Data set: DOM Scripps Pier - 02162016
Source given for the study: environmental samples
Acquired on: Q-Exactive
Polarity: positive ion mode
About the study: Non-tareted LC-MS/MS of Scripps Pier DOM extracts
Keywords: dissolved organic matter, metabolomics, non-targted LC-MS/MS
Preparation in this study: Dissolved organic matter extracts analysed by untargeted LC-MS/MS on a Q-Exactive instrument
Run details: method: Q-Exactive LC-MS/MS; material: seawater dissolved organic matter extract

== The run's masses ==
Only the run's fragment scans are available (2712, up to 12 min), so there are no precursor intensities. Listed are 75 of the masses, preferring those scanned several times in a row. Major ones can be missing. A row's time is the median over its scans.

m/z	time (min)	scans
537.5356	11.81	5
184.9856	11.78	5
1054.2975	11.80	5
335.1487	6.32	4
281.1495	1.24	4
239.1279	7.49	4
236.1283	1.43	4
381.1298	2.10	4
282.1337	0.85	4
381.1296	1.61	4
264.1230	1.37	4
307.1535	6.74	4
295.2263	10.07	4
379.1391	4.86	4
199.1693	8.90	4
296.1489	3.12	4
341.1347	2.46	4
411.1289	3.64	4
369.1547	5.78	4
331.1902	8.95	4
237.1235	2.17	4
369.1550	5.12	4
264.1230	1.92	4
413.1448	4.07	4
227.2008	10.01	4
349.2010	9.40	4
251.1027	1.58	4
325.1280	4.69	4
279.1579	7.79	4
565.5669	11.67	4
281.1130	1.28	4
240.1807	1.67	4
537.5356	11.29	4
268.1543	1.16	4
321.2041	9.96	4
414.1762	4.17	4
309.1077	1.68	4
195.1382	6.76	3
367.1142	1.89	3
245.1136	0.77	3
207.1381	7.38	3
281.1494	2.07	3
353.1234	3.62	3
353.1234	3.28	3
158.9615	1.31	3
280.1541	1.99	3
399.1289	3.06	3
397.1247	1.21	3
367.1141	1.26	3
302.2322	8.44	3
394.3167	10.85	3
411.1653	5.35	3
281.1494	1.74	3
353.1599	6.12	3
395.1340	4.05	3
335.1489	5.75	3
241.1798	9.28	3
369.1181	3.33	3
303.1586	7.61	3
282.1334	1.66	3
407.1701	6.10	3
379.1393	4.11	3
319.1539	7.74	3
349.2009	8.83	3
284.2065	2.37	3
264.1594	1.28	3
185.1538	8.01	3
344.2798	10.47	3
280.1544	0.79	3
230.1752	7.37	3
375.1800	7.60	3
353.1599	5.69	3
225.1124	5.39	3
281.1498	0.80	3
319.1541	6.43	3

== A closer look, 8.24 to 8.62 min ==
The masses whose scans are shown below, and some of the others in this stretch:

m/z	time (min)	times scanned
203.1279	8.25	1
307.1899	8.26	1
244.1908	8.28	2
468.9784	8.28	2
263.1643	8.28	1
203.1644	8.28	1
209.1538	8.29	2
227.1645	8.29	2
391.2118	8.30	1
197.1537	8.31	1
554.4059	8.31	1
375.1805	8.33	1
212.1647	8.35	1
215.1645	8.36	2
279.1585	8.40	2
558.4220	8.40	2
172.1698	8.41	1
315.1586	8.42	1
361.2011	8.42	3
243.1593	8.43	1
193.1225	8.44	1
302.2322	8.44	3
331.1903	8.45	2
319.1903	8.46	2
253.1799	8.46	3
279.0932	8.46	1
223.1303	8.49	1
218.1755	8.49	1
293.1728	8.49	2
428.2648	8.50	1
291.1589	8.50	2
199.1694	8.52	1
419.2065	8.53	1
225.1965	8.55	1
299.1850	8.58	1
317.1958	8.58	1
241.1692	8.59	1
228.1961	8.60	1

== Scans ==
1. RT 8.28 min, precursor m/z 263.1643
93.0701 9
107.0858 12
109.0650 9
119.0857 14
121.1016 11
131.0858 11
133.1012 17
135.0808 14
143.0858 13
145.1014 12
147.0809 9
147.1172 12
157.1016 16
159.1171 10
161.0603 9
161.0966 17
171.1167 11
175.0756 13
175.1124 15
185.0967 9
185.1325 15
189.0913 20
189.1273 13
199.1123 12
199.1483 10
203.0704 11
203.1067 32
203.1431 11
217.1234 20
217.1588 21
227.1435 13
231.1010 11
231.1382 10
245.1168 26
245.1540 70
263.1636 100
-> The ion is C16H23O3+.
Fragment ions:
  93.0701 = C7H9+
  107.0858 = C8H11+
  109.0650 = C7H9O+
  119.0857 = C9H11+
  121.1016 = C9H13+
  131.0858 = C10H11+
  133.1012 = C10H13+
  135.0808 = C9H11O+
  143.0858 = C11H11+
  145.1014 = C11H13+
  147.0809 = C10H11O+
  147.1172 = C11H15+
  157.1016 = C12H13+
  159.1171 = C12H15+
  161.0603 = C10H9O2+
  161.0966 = C11H13O+
  171.1167 = C13H15+ (C3H8O3 lost)
  175.0756 = C11H11O2+ (C5H12O lost)
  175.1124 = C12H15O+ (C4H8O2 lost)
  185.0967 = C13H13O+
  185.1325 = C14H17+ (C2H6O3 lost)
  189.0913 = C12H13O2+ (C4H10O lost)
  189.1273 = C13H17O+ (C3H6O2 lost)
  199.1123 = C14H15O+
  199.1483 = C15H19+ (CH2O2 + H2O lost)
  203.1067 = C13H15O2+ (C3H8O lost)
  203.1431 = C14H19O+ (C2H4O2 lost)
  217.1234 = C14H17O2+ (C2H6O lost)
  217.1588 = C15H21O+ (CH2O2 lost)
  227.1435 = C16H19O+ (2 H2O lost)
  231.1382 = C15H19O2+ (CH4O lost)
  245.1540 = C16H21O2+ (H2O lost)
  263.1636 = C16H23O3+ (precursor)

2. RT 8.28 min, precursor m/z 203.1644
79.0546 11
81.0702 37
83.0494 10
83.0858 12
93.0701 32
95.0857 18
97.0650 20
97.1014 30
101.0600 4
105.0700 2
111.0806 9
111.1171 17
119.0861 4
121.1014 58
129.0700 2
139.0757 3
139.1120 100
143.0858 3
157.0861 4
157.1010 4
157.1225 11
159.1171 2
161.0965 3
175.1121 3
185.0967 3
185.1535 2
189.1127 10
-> Ion C11H23O3+, likely [M+H]+ of C11H22O3; structure open. Class: Fatty Acyls.
Chance of each structure for C11H22O3 [M+H]+:
  0.24 8-ethoxycarbonyloctanol, CCOC(=O)CCCCCCCCO
  0.76 none of these
Fragment ions:
  79.0546 = C6H7+
  81.0702 = C6H9+
  83.0494 = C5H7O+
  83.0858 = C6H11+
  93.0701 = C7H9+
  95.0857 = C7H11+
  97.0650 = C6H9O+
  97.1014 = C7H13+
  101.0600 = C5H9O2+
  111.0806 = C7H11O+
  111.1171 = C8H15+ (C3H8O3 lost)
  121.1014 = C9H13+
  139.1120 = C9H15O+
  157.1225 = C9H17O2+ (C2H6O lost)

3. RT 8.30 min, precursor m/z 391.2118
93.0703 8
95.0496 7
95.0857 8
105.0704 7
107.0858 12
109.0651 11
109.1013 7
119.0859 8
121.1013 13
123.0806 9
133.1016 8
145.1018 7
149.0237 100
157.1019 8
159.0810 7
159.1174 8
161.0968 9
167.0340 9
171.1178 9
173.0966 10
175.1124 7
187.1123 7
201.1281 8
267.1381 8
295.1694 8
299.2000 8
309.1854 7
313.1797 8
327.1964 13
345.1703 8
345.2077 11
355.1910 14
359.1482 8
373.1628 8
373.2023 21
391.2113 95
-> The ion is C22H31O6+.
Fragment ions:
  93.0703 = C7H9+
  95.0496 = C6H7O+
  95.0857 = C7H11+
  105.0704 = C8H9+
  107.0858 = C8H11+
  109.0651 = C7H9O+
  109.1013 = C8H13+
  119.0859 = C9H11+
  121.1013 = C9H13+
  123.0806 = C8H11O+
  133.1016 = C10H13+
  145.1018 = C11H13+
  149.0237 = C8H5O3+
  157.1019 = C12H13+
  159.0810 = C11H11O+
  159.1174 = C12H15+
  161.0968 = C11H13O+
  167.0340 = C8H7O4+
  171.1178 = C13H15+
  173.0966 = C12H13O+
  175.1124 = C12H15O+
  187.1123 = C13H15O+
  201.1281 = C14H17O+
  295.1694 = C20H23O2+
  299.2000 = C20H27O2+ (C2H4O4 lost)
  309.1854 = C21H25O2+
  313.1797 = C20H25O3+ (C2H6O3 lost)
  327.1964 = C21H27O3+ (CH2O2 + H2O lost)
  345.1703 = C20H25O5+ (C2H6O lost)
  345.2077 = C21H29O4+ (CH2O2 lost)
  355.1910 = C22H27O4+ (2 H2O lost)
  373.2023 = C22H29O5+ (H2O lost)
  391.2113 = C22H31O6+ (precursor)

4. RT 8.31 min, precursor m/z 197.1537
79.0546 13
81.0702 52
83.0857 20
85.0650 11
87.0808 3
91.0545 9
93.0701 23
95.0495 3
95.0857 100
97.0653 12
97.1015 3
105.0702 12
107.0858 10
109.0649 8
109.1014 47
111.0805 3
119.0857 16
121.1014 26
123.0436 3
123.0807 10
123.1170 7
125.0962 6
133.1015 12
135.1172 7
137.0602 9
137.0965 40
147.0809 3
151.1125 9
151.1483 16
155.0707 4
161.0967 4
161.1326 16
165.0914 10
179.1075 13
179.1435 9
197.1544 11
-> The ion is C12H21O2+.
Fragment ions:
  79.0546 = C6H7+
  81.0702 = C6H9+
  83.0857 = C6H11+
  85.0650 = C5H9O+
  91.0545 = C7H7+
  93.0701 = C7H9+
  95.0857 = C7H11+
  97.0653 = C6H9O+
  105.0702 = C8H9+
  107.0858 = C8H11+ (C4H10O2 lost)
  109.0649 = C7H9O+ (C5H12O lost)
  109.1014 = C8H13+ (C4H8O2 lost)
  119.0857 = C9H11+
  121.1014 = C9H13+ (C3H8O2 lost)
  123.0807 = C8H11O+ (C4H10O lost)
  123.1170 = C9H15+ (C3H6O2 lost)
  125.0962 = C8H13O+ (C4H8O lost)
  133.1015 = C10H13+
  135.1172 = C10H15+ (C2H6O2 lost)
  137.0965 = C9H13O+ (C3H8O lost)
  151.1125 = C10H15O+ (C2H6O lost)
  151.1483 = C11H19+ (CH2O2 lost)
  161.1326 = C12H17+ (2 H2O lost)
  179.1435 = C12H19O+ (H2O lost)
  197.1544 = C12H21O2+ (precursor)

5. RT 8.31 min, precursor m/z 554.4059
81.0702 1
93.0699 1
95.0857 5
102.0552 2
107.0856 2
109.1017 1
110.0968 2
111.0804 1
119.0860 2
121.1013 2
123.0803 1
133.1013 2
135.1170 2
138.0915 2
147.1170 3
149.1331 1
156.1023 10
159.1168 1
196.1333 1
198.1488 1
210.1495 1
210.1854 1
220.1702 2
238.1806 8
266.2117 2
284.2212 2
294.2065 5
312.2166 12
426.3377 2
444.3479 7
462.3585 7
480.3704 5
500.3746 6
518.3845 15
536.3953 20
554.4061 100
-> The ion is C31H56NO7+.
Fragment ions:
  81.0702 = C6H9+
  93.0699 = C7H9+
  95.0857 = C7H11+
  102.0552 = C4H8NO2+
  107.0856 = C8H11+
  109.1017 = C8H13+
  110.0968 = C7H12N+
  111.0804 = C7H11O+
  119.0860 = C9H11+
  121.1013 = C9H13+
  123.0803 = C8H11O+
  133.1013 = C10H13+
  135.1170 = C10H15+
  138.0915 = C8H12NO+
  147.1170 = C11H15+
  149.1331 = C11H17+
  156.1023 = C8H14NO2+
  159.1168 = C12H15+
  196.1333 = C11H18NO2+
  198.1488 = C11H20NO2+
  210.1495 = C12H20NO2+
  210.1854 = C13H24NO+
  220.1702 = C14H22NO+
  238.1806 = C14H24NO2+
  266.2117 = C16H28NO2+
  284.2212 = C16H30NO3+
  294.2065 = C17H28NO3+
  312.2166 = C17H30NO4+
  426.3377 = C28H44NO2+
  444.3479 = C28H46NO3+
  462.3585 = C28H48NO4+ (C3H8O3 lost)
  480.3704 = C28H50NO5+ (C3H6O2 lost)
  500.3746 = C31H50NO4+ (3 H2O lost)
  518.3845 = C31H52NO5+ (2 H2O lost)
  536.3953 = C31H54NO6+ (H2O lost)
  554.4061 = C31H56NO7+ (precursor)

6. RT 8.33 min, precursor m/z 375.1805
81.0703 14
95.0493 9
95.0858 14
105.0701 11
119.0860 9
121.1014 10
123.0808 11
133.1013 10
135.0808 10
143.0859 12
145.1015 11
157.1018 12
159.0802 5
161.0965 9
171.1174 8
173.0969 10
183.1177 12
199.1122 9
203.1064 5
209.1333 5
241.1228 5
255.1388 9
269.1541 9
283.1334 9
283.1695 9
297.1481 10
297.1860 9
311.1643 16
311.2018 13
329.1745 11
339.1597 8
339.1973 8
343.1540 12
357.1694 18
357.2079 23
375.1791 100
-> The ion is C21H27O6+.
Fragment ions:
  81.0703 = C6H9+
  95.0493 = C6H7O+
  95.0858 = C7H11+
  105.0701 = C8H9+
  119.0860 = C9H11+
  121.1014 = C9H13+
  123.0808 = C8H11O+
  133.1013 = C10H13+
  135.0808 = C9H11O+
  143.0859 = C11H11+
  145.1015 = C11H13+
  157.1018 = C12H13+
  159.0802 = C11H11O+
  161.0965 = C11H13O+
  171.1174 = C13H15+
  173.0969 = C12H13O+
  183.1177 = C14H15+
  199.1122 = C14H15O+
  203.1064 = C13H15O2+
  209.1333 = C16H17+
  241.1228 = C16H17O2+
  255.1388 = C17H19O2+
  269.1541 = C18H21O2+
  283.1334 = C18H19O3+ (C3H8O3 lost)
  283.1695 = C19H23O2+ (C2H4O4 lost)
  297.1481 = C19H21O3+ (C2H6O3 lost)
  297.1860 = C20H25O2+ (CH2O4 lost)
  311.1643 = C20H23O3+ (CH2O2 + H2O lost)
  329.1745 = C20H25O4+ (CH2O2 lost)
  339.1597 = C21H23O4+ (2 H2O lost)
  343.1540 = C20H23O5+ (CH4O lost)
  357.1694 = C21H25O5+ (H2O lost)
  375.1791 = C21H27O6+ (precursor)

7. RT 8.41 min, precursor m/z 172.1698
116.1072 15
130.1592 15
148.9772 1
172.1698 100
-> Ion C10H22NO+, likely [M+H]+ of C10H21NO; structure open. Class: Carboxylic acids and derivatives.
Chance of each structure for C10H21NO [M+H]+:
  0.17 N,N-Dibutylacetamide, CCCCN(CCCC)C(C)=O
  0.83 none of these
Fragment ions:
  116.1072 = C6H14NO+ (C4H8 lost)
  130.1592 = C8H20N+ (C2H2O lost)
  172.1698 = C10H22NO+ (precursor)

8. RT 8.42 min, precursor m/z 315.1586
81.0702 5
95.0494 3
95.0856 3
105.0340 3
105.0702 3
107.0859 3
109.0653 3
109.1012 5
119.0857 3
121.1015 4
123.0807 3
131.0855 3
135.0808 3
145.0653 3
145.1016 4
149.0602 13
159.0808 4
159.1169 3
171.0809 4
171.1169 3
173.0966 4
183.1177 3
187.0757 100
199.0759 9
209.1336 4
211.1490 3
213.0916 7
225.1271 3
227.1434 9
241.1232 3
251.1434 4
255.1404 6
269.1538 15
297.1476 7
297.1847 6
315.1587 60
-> The ion is C19H23O4+. Class: Prenol lipids.
Fragment ions:
  81.0702 = C6H9+
  109.1012 = C8H13+
  149.0602 = C9H9O2+
  187.0757 = C12H11O2+
  199.0759 = C13H11O2+
  209.1336 = C16H17+
  213.0916 = C14H13O2+
  227.1434 = C16H19O+ (C3H4O3 lost)
  251.1434 = C18H19O+ (CH2O2 + H2O lost)
  269.1538 = C18H21O2+ (CH2O2 lost)
  315.1587 = C19H23O4+ (precursor)

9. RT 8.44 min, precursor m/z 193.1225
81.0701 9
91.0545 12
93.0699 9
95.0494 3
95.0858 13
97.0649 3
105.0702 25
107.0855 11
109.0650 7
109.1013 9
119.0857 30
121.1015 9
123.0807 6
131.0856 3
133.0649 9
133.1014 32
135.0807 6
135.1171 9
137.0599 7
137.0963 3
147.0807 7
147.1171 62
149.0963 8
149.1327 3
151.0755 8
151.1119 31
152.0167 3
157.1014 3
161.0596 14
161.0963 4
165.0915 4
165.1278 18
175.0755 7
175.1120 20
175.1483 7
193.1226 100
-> The ion is C12H17O2+.
Fragment ions:
  81.0701 = C6H9+
  91.0545 = C7H7+
  93.0699 = C7H9+
  95.0494 = C6H7O+ (C6H10O lost)
  95.0858 = C7H11+ (C5H6O2 lost)
  97.0649 = C6H9O+ (C6H8O lost)
  105.0702 = C8H9+ (C4H8O2 lost)
  107.0855 = C8H11+ (C4H6O2 lost)
  109.0650 = C7H9O+ (C5H8O lost)
  109.1013 = C8H13+ (C4H4O2 lost)
  119.0857 = C9H11+ (C3H6O2 lost)
  121.1015 = C9H13+ (C3H4O2 lost)
  123.0807 = C8H11O+ (C4H6O lost)
  131.0856 = C10H11+ (C2H6O2 lost)
  133.0649 = C9H9O+ (C3H8O lost)
  133.1014 = C10H13+ (C2H4O2 lost)
  135.0807 = C9H11O+ (C3H6O lost)
  135.1171 = C10H15+ (C2H2O2 lost)
  137.0599 = C8H9O2+ (C4H8 lost)
  137.0963 = C9H13O+ (C3H4O lost)
  147.0807 = C10H11O+ (C2H6O lost)
  147.1171 = C11H15+ (CH2O2 lost)
  149.0963 = C10H13O+ (C2H4O lost)
  149.1327 = C11H17+ (CO2 lost)
  151.0755 = C9H11O2+ (C3H6 lost)
  151.1119 = C10H15O+ (C2H2O lost)
  157.1014 = C12H13+ (2 H2O lost)
  161.0963 = C11H13O+ (CH4O lost)
  165.0915 = C10H13O2+ (C2H4 lost)
  165.1278 = C11H17O+ (CO lost)
  175.1120 = C12H15O+ (H2O lost)
  193.1226 = C12H17O2+ (precursor)

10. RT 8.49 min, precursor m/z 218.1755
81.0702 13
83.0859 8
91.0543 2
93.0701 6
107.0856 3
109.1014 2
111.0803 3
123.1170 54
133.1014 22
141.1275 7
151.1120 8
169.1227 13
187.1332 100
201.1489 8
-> The ion is C11H24NO3+. Class: Fatty Acyls.
Fragment ions:
  81.0702 = C6H9+
  83.0859 = C6H11+
  93.0701 = C7H9+
  123.1170 = C9H15+
  133.1014 = C10H13+
  141.1275 = C9H17O+ (C2H7NO2 lost)
  151.1120 = C10H15O+
  169.1227 = C10H17O2+
  187.1332 = C10H19O3+ (CH5N lost)
  201.1489 = C11H21O3+ (NH3 lost)

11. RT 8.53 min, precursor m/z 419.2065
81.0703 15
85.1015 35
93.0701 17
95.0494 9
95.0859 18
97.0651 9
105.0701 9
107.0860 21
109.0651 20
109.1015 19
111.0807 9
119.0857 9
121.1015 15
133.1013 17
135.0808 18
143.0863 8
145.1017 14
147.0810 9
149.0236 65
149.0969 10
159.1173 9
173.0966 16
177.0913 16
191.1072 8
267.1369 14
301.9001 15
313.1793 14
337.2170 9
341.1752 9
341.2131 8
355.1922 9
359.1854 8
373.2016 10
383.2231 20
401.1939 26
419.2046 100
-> Tentative composition C23H31O7+.
Fragment ions:
  81.0703 = C6H9+
  85.1015 = C6H13+
  93.0701 = C7H9+
  95.0494 = C6H7O+
  95.0859 = C7H11+
  97.0651 = C6H9O+
  105.0701 = C8H9+
  107.0860 = C8H11+
  109.0651 = C7H9O+
  109.1015 = C8H13+
  111.0807 = C7H11O+
  119.0857 = C9H11+
  121.1015 = C9H13+
  133.1013 = C10H13+
  135.0808 = C9H11O+
  143.0863 = C11H11+
  145.1017 = C11H13+
  147.0810 = C10H11O+
  149.0236 = C8H5O3+
  149.0969 = C10H13O+
  159.1173 = C12H15+
  173.0966 = C12H13O+
  177.0913 = C11H13O2+
  191.1072 = C12H15O2+
  313.1793 = C20H25O3+
  341.1752 = C21H25O4+ (C2H6O3 lost)
  341.2131 = C22H29O3+ (CH2O4 lost)
  355.1922 = C22H27O4+ (CH2O2 + H2O lost)
  359.1854 = C21H27O5+ (C2H4O2 lost)
  373.2016 = C22H29O5+ (CH2O2 lost)
  419.2046 = C23H31O7+ (precursor)

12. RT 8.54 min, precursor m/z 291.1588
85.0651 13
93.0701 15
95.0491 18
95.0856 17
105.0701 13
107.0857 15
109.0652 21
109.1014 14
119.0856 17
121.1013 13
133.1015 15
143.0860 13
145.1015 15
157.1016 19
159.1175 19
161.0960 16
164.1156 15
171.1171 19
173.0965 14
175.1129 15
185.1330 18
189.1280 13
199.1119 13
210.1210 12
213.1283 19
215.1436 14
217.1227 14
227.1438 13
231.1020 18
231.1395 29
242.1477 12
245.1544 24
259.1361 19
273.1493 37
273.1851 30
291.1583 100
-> The ion is C17H23O4+.
Fragment ions:
  85.0651 = C5H9O+
  93.0701 = C7H9+
  95.0491 = C6H7O+
  95.0856 = C7H11+
  105.0701 = C8H9+
  107.0857 = C8H11+
  109.0652 = C7H9O+
  109.1014 = C8H13+
  119.0856 = C9H11+
  121.1013 = C9H13+
  133.1015 = C10H13+
  143.0860 = C11H11+
  145.1015 = C11H13+
  157.1016 = C12H13+
  159.1175 = C12H15+
  161.0960 = C11H13O+
  171.1171 = C13H15+
  173.0965 = C12H13O+
  175.1129 = C12H15O+
  185.1330 = C14H17+
  189.1280 = C13H17O+
  199.1119 = C14H15O+ (C3H8O3 lost)
  213.1283 = C15H17O+ (C2H6O3 lost)
  215.1436 = C15H19O+ (C2H4O3 lost)
  217.1227 = C14H17O2+ (C3H6O2 lost)
  227.1438 = C16H19O+ (CH2O2 + H2O lost)
  231.1020 = C14H15O3+ (C3H8O lost)
  245.1544 = C16H21O2+ (CH2O2 lost)
  273.1493 = C17H21O3+ (H2O lost)
  291.1583 = C17H23O4+ (precursor)

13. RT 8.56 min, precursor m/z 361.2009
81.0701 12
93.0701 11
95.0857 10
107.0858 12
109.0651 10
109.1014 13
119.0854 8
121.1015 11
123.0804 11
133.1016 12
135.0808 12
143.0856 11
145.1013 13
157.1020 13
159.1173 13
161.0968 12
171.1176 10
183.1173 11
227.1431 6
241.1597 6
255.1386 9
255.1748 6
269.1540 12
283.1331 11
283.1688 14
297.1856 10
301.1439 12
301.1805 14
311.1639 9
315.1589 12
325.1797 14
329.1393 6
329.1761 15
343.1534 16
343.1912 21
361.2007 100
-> The ion is C21H29O5+.
Fragment ions:
  81.0701 = C6H9+
  93.0701 = C7H9+
  95.0857 = C7H11+
  107.0858 = C8H11+
  109.0651 = C7H9O+
  109.1014 = C8H13+
  119.0854 = C9H11+
  121.1015 = C9H13+
  123.0804 = C8H11O+
  133.1016 = C10H13+
  135.0808 = C9H11O+
  143.0856 = C11H11+
  145.1013 = C11H13+
  157.1020 = C12H13+
  159.1173 = C12H15+
  161.0968 = C11H13O+
  171.1176 = C13H15+
  183.1173 = C14H15+
  227.1431 = C16H19O+
  241.1597 = C17H21O+
  255.1386 = C17H19O2+
  255.1748 = C18H23O+
  269.1540 = C18H21O2+ (C3H8O3 lost)
  283.1331 = C18H19O3+
  283.1688 = C19H23O2+ (C2H6O3 lost)
  297.1856 = C20H25O2+ (CH2O2 + H2O lost)
  301.1439 = C18H21O4+ (C3H8O lost)
  301.1805 = C19H25O3+ (C2H4O2 lost)
  311.1639 = C20H23O3+
  315.1589 = C19H23O4+ (C2H6O lost)
  325.1797 = C21H25O3+ (2 H2O lost)
  329.1761 = C20H25O4+ (CH4O lost)
  343.1912 = C21H27O4+ (H2O lost)
  361.2007 = C21H29O5+ (precursor)

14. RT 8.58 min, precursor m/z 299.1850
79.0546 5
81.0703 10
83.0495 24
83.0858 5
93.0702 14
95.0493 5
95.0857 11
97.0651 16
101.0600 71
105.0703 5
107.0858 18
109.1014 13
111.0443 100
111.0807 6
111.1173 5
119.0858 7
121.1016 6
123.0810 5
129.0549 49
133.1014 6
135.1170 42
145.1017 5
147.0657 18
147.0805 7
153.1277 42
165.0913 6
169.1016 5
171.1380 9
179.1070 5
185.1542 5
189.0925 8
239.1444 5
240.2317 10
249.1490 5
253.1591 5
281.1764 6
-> The ion is C16H27O5+.
Fragment ions:
  79.0546 = C6H7+
  81.0703 = C6H9+
  83.0495 = C5H7O+
  83.0858 = C6H11+
  93.0702 = C7H9+
  95.0493 = C6H7O+
  95.0857 = C7H11+
  97.0651 = C6H9O+
  101.0600 = C5H9O2+
  105.0703 = C8H9+
  107.0858 = C8H11+
  109.1014 = C8H13+
  111.0443 = C6H7O2+
  111.0807 = C7H11O+
  111.1173 = C8H15+
  119.0858 = C9H11+
  121.1016 = C9H13+
  123.0810 = C8H11O+
  129.0549 = C6H9O3+
  133.1014 = C10H13+
  135.1170 = C10H15+
  145.1017 = C11H13+
  147.0657 = C6H11O4+
  147.0805 = C10H11O+
  153.1277 = C10H17O+
  165.0913 = C10H13O2+
  169.1016 = C13H13+
  171.1380 = C10H19O2+
  179.1070 = C11H15O2+
  185.1542 = C11H21O2+
  249.1490 = C15H21O3+
  281.1764 = C16H25O4+ (H2O lost)

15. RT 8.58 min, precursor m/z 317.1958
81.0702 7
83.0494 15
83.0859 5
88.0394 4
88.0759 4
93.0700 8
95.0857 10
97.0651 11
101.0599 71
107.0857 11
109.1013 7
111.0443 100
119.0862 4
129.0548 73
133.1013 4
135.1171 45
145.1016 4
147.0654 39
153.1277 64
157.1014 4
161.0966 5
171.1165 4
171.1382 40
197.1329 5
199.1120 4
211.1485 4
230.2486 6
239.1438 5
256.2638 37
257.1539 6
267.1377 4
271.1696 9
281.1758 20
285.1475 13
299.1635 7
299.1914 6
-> Ion C16H29O6+, likely [M+H]+ of C16H28O6; structure open.
Fragment ions:
  81.0702 = C6H9+
  83.0494 = C5H7O+
  83.0859 = C6H11+
  93.0700 = C7H9+
  95.0857 = C7H11+
  97.0651 = C6H9O+
  101.0599 = C5H9O2+
  107.0857 = C8H11+
  109.1013 = C8H13+
  111.0443 = C6H7O2+
  119.0862 = C9H11+
  129.0548 = C6H9O3+
  135.1171 = C10H15+
  147.0654 = C6H11O4+
  153.1277 = C10H17O+
  161.0966 = C11H13O+
  171.1382 = C10H19O2+
  197.1329 = C15H17+
  281.1758 = C16H25O4+ (2 H2O lost)

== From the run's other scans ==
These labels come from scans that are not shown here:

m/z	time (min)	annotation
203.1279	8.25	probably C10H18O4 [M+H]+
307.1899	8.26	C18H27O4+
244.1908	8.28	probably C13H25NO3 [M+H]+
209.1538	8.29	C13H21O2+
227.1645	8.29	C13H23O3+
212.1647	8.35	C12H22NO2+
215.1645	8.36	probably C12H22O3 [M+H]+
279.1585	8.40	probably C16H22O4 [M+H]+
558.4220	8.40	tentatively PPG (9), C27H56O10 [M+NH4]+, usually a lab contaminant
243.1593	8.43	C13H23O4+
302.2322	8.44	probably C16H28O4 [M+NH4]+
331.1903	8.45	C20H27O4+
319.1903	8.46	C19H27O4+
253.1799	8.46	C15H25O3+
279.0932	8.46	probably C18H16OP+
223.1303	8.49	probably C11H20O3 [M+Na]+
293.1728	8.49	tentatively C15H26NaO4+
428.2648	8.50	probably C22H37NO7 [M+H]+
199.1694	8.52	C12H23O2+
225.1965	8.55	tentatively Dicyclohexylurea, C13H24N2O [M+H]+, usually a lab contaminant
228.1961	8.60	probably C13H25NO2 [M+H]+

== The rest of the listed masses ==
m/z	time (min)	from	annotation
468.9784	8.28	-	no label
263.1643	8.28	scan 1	C16H23O3+
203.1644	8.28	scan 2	probably C11H22O3 [M+H]+
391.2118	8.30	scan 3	C22H31O6+
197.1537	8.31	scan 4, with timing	probably [M+H-H2O]+ of the molecule that gives 215.1645 (C12H22O3)
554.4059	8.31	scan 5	C31H56NO7+
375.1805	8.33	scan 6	C21H27O6+
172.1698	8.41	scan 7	probably C10H21NO [M+H]+
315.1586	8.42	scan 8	C19H23O4+
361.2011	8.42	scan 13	C21H29O5+
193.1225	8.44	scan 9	C12H17O2+
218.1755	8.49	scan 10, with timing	probably [M+NH4]+ of the molecule that gives 223.1303 (C11H20O3)
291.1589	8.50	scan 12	C17H23O4+
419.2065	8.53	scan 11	tentatively C23H31O7+
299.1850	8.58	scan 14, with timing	probably [M+H-H2O]+ of the molecule that gives 317.1958 (C16H28O6)
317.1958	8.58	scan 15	probably C16H28O6 [M+H]+
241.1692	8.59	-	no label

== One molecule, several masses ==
- At 8.36 min, 2 masses probably come from one molecule, C12H22O3: 215.1645 [M+H]+ and 197.1537 [M+H-H2O]+.
- At 8.49 min, 2 masses probably come from one molecule, C11H20O3: 223.1303 [M+Na]+ and 218.1755 [M+NH4]+.
- At 8.58 min, 2 masses probably come from one molecule, C16H28O6: 317.1958 [M+H]+ and 299.1850 [M+H-H2O]+.